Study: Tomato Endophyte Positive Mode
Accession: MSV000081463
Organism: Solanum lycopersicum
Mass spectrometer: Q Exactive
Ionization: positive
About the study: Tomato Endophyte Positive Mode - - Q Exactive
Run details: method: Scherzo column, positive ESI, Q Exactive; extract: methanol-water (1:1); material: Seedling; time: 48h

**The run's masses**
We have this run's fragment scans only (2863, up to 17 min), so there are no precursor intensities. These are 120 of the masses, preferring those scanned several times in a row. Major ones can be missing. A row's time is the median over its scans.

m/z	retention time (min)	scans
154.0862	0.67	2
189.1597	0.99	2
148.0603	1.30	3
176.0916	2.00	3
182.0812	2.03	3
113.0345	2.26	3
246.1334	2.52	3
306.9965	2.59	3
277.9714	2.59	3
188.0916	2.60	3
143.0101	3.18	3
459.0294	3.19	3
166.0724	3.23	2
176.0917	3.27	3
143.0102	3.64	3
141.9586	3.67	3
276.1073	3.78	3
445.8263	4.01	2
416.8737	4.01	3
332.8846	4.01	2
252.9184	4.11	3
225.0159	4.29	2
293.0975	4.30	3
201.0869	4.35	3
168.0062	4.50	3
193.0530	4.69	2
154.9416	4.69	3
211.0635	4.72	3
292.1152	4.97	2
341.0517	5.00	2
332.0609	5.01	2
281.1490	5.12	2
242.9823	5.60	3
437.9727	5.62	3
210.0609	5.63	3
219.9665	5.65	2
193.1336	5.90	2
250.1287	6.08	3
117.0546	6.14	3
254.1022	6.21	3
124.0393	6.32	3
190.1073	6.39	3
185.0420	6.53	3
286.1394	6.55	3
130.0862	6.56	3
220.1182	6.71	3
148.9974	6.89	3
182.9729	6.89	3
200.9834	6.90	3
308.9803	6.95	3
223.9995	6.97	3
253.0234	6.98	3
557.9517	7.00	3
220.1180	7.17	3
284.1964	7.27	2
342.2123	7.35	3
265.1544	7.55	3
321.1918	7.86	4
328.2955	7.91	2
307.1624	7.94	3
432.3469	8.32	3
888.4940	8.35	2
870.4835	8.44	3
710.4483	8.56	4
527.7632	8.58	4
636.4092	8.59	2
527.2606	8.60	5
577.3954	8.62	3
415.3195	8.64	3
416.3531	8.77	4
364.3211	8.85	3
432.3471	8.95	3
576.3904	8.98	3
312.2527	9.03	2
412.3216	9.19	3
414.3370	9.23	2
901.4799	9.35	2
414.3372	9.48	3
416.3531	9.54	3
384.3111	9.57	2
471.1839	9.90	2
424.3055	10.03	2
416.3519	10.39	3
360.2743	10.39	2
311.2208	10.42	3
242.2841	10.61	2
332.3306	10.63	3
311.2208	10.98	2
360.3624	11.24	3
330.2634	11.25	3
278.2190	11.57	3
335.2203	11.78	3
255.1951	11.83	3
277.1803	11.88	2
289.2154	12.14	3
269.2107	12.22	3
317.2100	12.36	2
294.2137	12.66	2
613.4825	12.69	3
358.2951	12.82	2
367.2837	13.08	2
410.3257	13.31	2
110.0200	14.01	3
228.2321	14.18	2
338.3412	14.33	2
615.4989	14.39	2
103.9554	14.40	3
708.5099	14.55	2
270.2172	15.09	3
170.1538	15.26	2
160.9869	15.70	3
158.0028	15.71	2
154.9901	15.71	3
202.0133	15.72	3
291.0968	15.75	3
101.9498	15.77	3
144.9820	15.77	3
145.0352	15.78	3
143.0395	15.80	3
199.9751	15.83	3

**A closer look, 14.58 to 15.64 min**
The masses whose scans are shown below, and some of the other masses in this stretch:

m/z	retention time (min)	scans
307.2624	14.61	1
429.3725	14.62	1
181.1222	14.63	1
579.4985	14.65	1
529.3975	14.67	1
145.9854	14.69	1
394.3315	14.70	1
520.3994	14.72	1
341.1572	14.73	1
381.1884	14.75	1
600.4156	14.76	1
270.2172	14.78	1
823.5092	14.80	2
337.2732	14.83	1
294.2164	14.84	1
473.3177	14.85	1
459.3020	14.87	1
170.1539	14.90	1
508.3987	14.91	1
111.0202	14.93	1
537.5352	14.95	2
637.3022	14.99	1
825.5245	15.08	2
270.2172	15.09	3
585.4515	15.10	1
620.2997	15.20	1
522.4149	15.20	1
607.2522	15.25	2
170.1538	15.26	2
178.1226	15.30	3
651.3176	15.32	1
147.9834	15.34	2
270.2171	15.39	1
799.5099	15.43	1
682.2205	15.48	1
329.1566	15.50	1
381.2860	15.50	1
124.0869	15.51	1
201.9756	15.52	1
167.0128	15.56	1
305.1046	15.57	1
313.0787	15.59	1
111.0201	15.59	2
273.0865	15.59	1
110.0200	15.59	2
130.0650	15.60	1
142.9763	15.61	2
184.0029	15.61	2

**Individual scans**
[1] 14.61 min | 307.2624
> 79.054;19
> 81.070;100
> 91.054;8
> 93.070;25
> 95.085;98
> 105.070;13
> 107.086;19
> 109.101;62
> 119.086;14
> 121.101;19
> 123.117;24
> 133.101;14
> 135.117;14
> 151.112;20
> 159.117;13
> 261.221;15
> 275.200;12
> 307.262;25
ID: Likely formula C20H34O2 ([M+H]+, ion C20H35O2+). (p = 0.96). Class: Fatty Acyls.
Peaks:
  79.054 C6H7+
  81.070 C6H9+
  91.054 C7H7+
  93.070 C7H9+
  95.085 C7H11+
  105.070 C8H9+
  107.086 C8H11+
  109.101 C8H13+ (C12H22O2 lost)
  119.086 C9H11+ (C11H24O2 lost)
  121.101 C9H13+ (C11H22O2 lost)
  123.117 C9H15+ (C11H20O2 lost)
  133.101 C10H13+ (C10H22O2 lost)
  135.117 C10H15+ (C10H20O2 lost)
  151.112 C10H15O+ (C10H20O lost)
  159.117 C12H15+
  261.221 C18H29O+ (C2H6O lost)
  307.262 C20H35O2+ (precursor)

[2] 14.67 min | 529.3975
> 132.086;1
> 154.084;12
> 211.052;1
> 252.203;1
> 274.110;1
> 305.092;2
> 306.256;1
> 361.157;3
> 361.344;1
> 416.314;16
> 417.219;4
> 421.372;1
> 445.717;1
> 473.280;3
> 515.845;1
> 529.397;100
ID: Ion formula probably C30H54N2NaO4+. (p = 0.54).
Peaks:
  154.084 C6H13NNaO2+
  416.314 C24H43NNaO3+ (C6H11NO lost)
  529.397 C30H54N2NaO4+ (precursor)

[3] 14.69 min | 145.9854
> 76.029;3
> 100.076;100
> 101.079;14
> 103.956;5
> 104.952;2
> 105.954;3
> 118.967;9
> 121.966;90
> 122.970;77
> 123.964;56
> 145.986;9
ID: Reads as inorganic or metal-containing ion. (p = 0.80)

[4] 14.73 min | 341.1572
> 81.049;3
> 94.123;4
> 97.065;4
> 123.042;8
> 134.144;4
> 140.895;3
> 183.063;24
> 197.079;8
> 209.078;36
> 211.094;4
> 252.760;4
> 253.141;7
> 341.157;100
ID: Ion formula probably C15H26NaO7+. (p = 0.60).
Peaks:
  97.065 C6H9O+
  123.042 C5H8NaO2+
  183.063 C7H12NaO4+ (C8H14O3 lost)
  197.079 C8H14NaO4+ (C7H12O3 lost)
  209.078 C9H14NaO4+ (C6H12O3 lost)
  211.094 C9H16NaO4+ (C6H10O3 lost)
  253.141 C12H22NaO4+ (C3H4O3 lost)
  341.157 C15H26NaO7+ (precursor)

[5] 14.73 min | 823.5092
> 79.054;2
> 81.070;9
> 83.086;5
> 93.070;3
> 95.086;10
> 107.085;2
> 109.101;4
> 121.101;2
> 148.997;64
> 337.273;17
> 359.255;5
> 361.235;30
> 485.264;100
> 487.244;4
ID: By mass alone: 95.086 C7H11+, 83.086 C6H11+, 81.070 C6H9+.

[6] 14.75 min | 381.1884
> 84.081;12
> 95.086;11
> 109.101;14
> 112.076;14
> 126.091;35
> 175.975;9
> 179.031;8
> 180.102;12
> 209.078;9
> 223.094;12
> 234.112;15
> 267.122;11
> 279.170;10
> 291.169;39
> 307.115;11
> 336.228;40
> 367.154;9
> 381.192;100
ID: By mass alone: 126.091 C7H12NO+, 112.076 C6H10NO+, 109.101 C8H13+, 95.086 C7H11+, 84.081 C5H10N+.

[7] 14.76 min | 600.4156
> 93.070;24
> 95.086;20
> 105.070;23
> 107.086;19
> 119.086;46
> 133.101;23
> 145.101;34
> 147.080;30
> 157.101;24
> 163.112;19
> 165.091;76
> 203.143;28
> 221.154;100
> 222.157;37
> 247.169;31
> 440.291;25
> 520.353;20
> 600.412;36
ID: Ion formula probably C40H55O4+. What was isolated is the M+1 isotope of that ion. (p = 0.55)

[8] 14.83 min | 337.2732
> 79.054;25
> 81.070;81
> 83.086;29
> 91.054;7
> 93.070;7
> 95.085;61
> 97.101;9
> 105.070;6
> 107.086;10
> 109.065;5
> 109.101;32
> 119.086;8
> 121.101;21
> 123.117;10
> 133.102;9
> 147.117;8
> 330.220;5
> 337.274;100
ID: A weak lead: MG 18:2, C21H38O4, [M+H-H2O]+. (p = 0.57).
Peaks:
  79.054 C6H7+
  81.070 C6H9+
  83.086 C6H11+
  91.054 C7H7+
  93.070 C7H9+
  95.085 C7H11+
  97.101 C7H13+
  105.070 C8H9+
  107.086 C8H11+
  109.065 C7H9O+
  109.101 C8H13+
  119.086 C9H11+
  121.101 C9H13+
  123.117 C9H15+
  133.102 C10H13+
  147.117 C11H15+ (C10H22O3 lost)
  337.274 C21H37O3+ (precursor)

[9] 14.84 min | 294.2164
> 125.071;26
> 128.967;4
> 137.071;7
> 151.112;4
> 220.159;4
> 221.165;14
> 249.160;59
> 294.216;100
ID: By mass alone: 151.112 C10H15O+, 137.071 C7H9N2O+, 125.071 C6H9N2O+. Formula candidates: C16H28N3O2+ 0.24.

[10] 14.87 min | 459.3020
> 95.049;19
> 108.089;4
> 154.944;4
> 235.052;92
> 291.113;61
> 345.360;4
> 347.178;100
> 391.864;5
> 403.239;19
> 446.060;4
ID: Likely formula C28H43O3P ([M+H]+, ion C28H44O3P+). (p = 0.88). Class: Benzene and substituted derivatives.
Peaks:
  235.052 C12H12O3P+
  291.113 C16H20O3P+ (C12H24 lost)
  347.178 C20H28O3P+ (C8H16 lost)
  403.239 C24H36O3P+ (C4H8 lost)
Chance of each structure for C28H43O3P [M+H]+:
  bis(2,4-ditert-butylphenyl) hydrogen phosphite, CC(C)(C)c1ccc(OP(O)Oc2ccc(C(C)(C)C)cc2C(C)(C)C)c(C(C)(C)C)c1: 0.49
  bis(3,5-ditert-butylphenyl) hydrogen phosphite, CC(C)(C)c1cc(OP(O)Oc2cc(C(C)(C)C)cc(C(C)(C)C)c2)cc(C(C)(C)C)c1: 0.03
  bis(3,4-ditert-butylphenyl) hydrogen phosphite, CC(C)(C)c1ccc(OP(O)Oc2ccc(C(C)(C)C)c(C(C)(C)C)c2)cc1C(C)(C)C: 0.03
  something else: 0.45

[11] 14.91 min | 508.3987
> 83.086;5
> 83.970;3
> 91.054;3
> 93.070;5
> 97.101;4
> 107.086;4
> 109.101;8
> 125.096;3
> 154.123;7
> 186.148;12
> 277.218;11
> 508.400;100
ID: Ion formula probably C30H54NO5+. (p = 0.81).
Peaks:
  83.086 C6H11+
  91.054 C7H7+
  93.070 C7H9+
  97.101 C7H13+
  107.086 C8H11+
  109.101 C8H13+
  125.096 C8H13O+
  154.123 C9H16NO+
  186.148 C10H20NO2+
  508.400 C30H54NO5+ (precursor)

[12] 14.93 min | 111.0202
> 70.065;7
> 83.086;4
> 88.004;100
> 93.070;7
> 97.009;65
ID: Unassigned.

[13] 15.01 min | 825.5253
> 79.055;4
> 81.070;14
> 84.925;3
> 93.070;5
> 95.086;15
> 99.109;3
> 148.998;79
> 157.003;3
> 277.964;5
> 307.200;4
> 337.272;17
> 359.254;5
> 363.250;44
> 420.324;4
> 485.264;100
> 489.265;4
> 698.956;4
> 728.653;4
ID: By mass alone: 95.086 C7H11+, 81.070 C6H9+.

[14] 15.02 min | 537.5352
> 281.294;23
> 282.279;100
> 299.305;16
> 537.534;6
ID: Likely N-[2-(hexadecanoylamino)ethyl]hexadecanamide, CCCCCCCCCCCCCCCC(=O)NCCNC(=O)CCCCCCCCCCCCCCC or a close isomer (C34H68N2O2, [M+H]+). (p = 0.73). Class: Fatty Acyls.
Peaks:
  281.294 C18H37N2+
  282.279 C18H36NO+
  299.305 C18H39N2O+
  537.534 C34H69N2O2+ (precursor)

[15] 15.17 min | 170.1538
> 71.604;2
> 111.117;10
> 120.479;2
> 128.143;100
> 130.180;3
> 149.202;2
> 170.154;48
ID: Likely formula C10H19NO ([M+H]+, ion C10H20NO+). (p = 0.92).
Peaks:
  111.117 C8H15+ (C2H5NO lost)
  128.143 C8H18N+ (C2H2O lost)
  170.154 C10H20NO+ (precursor)

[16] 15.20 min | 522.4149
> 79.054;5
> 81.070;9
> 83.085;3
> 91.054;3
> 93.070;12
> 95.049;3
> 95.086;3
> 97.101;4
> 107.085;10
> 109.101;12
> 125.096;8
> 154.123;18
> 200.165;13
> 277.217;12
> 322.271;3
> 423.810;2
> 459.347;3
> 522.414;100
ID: Ion formula probably C31H56NO5+. (p = 0.73).
Peaks:
  79.054 C6H7+
  81.070 C6H9+
  83.085 C6H11+
  91.054 C7H7+
  93.070 C7H9+
  95.049 C6H7O+
  95.086 C7H11+
  97.101 C7H13+
  107.085 C8H11+
  109.101 C8H13+
  125.096 C8H13O+
  154.123 C9H16NO+
  200.165 C11H22NO2+
  277.217 C18H29O2+
  459.347 C29H47O4+
  522.414 C31H56NO5+ (precursor)

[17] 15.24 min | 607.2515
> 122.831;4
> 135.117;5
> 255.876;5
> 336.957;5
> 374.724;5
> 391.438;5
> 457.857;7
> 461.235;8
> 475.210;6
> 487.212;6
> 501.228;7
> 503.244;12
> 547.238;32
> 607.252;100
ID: Mass differences fit C5H8O4 to 475.210. By mass alone: 135.117 C10H15+.

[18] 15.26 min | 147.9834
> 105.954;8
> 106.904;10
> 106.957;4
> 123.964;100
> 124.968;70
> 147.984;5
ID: Reads as inorganic or metal-containing ion. (p = 0.80)

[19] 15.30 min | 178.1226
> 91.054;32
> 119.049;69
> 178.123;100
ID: Composition C11H16NO+; not identified further. (p = 1.00).
Peaks:
  91.054 C7H7+ (C4H9NO lost)
  119.049 C8H7O+ (C3H9N lost)
  178.123 C11H16NO+ (precursor)
Chance of each structure for C11H16NO [M]+:
  trimethyl(phenacyl)azanium, C[N+](C)(C)CC(=O)c1ccccc1: 0.28
  (2-formylphenyl)methyl-trimethylazanium, C[N+](C)(C)Cc1ccccc1C=O: 0.18
  [(E)-2-(4-hydroxyphenyl)ethenyl]-trimethylazanium, C[N+](C)(C)C=Cc1ccc(O)cc1: 0.13
  trimethyl-(4-methylbenzoyl)azanium, Cc1ccc(C(=O)[N+](C)(C)C)cc1: 0.05
  something else: 0.36

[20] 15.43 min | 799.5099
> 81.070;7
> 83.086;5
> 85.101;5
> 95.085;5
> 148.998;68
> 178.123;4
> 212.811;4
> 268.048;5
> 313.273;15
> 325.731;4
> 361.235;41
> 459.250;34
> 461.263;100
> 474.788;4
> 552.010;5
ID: By mass alone: 95.085 C7H11+, 85.101 C6H13+, 81.070 C6H9+.

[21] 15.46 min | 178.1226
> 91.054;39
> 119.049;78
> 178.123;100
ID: Composition C11H16NO+; not identified further. (p = 1.00).
Peaks:
  91.054 C7H7+ (C4H9NO lost)
  119.049 C8H7O+ (C3H9N lost)
  178.123 C11H16NO+ (precursor)
Chance of each structure for C11H16NO [M]+:
  trimethyl(phenacyl)azanium, C[N+](C)(C)CC(=O)c1ccccc1: 0.28
  (2-formylphenyl)methyl-trimethylazanium, C[N+](C)(C)Cc1ccccc1C=O: 0.18
  [(E)-2-(4-hydroxyphenyl)ethenyl]-trimethylazanium, C[N+](C)(C)C=Cc1ccc(O)cc1: 0.13
  trimethyl-(4-methylbenzoyl)azanium, Cc1ccc(C(=O)[N+](C)(C)C)cc1: 0.05
  something else: 0.36

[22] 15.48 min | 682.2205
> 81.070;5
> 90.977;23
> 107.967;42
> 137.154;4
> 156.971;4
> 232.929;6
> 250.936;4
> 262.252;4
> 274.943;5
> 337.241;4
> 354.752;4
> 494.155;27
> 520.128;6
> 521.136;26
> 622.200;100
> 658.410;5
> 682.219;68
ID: Mass differences fit C2H4O2 to 622.200. By mass alone: 81.070 C6H9+.

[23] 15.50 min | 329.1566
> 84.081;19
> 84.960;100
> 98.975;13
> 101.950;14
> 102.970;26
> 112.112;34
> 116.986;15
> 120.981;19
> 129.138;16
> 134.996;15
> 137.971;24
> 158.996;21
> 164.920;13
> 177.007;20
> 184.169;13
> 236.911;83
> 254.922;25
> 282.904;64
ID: By mass alone: 129.138 C7H17N2+, 112.112 C7H14N+, 84.081 C5H10N+.

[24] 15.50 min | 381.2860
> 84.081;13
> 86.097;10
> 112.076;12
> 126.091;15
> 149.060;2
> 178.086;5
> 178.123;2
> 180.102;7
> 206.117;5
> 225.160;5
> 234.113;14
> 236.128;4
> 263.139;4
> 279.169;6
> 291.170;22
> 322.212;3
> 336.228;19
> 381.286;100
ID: Mass differences fit C2H7N to 336.228, C3H9N to 322.212. By mass alone: 126.091 C7H12NO+, 112.076 C6H10NO+, 86.097 C5H12N+, 84.081 C5H10N+. Formula candidates: C20H37N4O3+ 0.16.

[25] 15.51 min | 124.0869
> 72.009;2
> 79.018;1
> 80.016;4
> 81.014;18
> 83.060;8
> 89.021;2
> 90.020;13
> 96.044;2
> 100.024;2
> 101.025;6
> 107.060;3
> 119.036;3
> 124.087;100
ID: Composition C6H10N3+; not identified further.

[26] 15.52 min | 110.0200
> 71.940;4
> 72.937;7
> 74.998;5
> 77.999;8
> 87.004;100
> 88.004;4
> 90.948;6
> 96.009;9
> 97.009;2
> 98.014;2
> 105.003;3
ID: Reads as inorganic or metal-containing ion. (p = 0.92)

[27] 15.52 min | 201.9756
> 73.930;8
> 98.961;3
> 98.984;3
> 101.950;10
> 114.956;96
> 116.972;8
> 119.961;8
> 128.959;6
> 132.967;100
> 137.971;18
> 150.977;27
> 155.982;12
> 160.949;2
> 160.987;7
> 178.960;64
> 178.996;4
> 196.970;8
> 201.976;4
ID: Reads as inorganic or metal-containing ion. (p = 0.80)

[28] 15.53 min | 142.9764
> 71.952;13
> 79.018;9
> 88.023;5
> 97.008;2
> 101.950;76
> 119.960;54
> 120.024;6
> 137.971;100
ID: Reads as inorganic or metal-containing ion. (p = 0.80)

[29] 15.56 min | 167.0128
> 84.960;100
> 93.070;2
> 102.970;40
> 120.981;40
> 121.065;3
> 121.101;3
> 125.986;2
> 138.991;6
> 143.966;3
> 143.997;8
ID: Reads as inorganic or metal-containing ion. (p = 0.80)

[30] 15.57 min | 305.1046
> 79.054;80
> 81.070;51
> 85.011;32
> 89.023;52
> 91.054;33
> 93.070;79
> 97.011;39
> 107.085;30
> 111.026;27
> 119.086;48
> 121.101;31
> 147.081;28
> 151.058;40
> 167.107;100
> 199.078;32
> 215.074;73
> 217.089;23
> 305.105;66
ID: Formula candidates: C13H21O6S+ 0.76. Top candidate: [M+H]+ of C13H20O6S. Assuming C13H21O6S+: fragment formulas: 217.089 C10H17O3S+, 215.074 C10H15O3S+, 199.078 C10H15O2S+, 167.107 C10H15O2+, 151.058 C9H11S+, 147.081 C10H11O+, 121.101 C9H13+, 119.086 C9H11+, 111.026 C6H7S+, 107.085 C8H11+, 97.011 C5H5S+, 93.070 C7H9+, 91.054 C7H7+, 89.023 C3H5O3+, 85.011 C4H5S+, 81.070 C6H9+, 79.054 C6H7+.

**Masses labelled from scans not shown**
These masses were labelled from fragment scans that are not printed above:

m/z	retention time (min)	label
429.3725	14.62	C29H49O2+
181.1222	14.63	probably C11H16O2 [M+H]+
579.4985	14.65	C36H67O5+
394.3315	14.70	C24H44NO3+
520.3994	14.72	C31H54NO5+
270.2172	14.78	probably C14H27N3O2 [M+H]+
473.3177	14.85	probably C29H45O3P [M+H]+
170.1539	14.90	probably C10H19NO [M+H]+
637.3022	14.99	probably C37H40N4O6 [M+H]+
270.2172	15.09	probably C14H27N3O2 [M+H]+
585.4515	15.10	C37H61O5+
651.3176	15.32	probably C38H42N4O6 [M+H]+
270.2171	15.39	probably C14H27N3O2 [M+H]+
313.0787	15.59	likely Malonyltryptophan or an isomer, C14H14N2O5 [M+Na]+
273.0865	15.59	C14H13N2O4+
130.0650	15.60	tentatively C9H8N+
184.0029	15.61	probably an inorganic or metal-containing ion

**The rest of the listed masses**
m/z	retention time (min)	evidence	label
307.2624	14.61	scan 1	probably C20H34O2 [M+H]+
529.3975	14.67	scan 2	tentatively C30H54N2NaO4+
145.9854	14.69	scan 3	probably an inorganic or metal-containing ion
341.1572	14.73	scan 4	tentatively C15H26NaO7+
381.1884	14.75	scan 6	unassigned
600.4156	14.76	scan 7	perhaps an isotope peak of C40H55O4+
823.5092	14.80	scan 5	unassigned
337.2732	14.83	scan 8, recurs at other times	tentatively MG 18:2, C21H38O4 [M+H-H2O]+ (perhaps background, or a peak's tail)
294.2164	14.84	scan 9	unassigned
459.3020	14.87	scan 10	probably C28H43O3P [M+H]+
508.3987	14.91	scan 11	tentatively C30H54NO5+
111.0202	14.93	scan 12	unassigned
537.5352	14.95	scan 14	likely N-[2-(hexadecanoylamino)ethyl]hexadecanamide or an isomer, C34H68N2O2 [M+H]+, usually a lab contaminant
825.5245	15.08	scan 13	unassigned
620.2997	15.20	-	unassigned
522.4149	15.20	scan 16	tentatively C31H56NO5+
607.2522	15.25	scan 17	unassigned
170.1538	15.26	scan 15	probably C10H19NO [M+H]+
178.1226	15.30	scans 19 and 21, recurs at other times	C11H16NO+ (perhaps background, or a peak's tail)
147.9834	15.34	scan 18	probably an inorganic or metal-containing ion
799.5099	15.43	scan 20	unassigned
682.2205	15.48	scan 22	unassigned
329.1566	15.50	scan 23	unassigned
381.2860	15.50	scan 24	unassigned
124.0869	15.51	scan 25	probably C6H10N3+
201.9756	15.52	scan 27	probably an inorganic or metal-containing ion
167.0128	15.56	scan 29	probably an inorganic or metal-containing ion
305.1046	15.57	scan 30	unassigned
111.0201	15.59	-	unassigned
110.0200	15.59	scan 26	probably an inorganic or metal-containing ion
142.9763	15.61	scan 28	probably an inorganic or metal-containing ion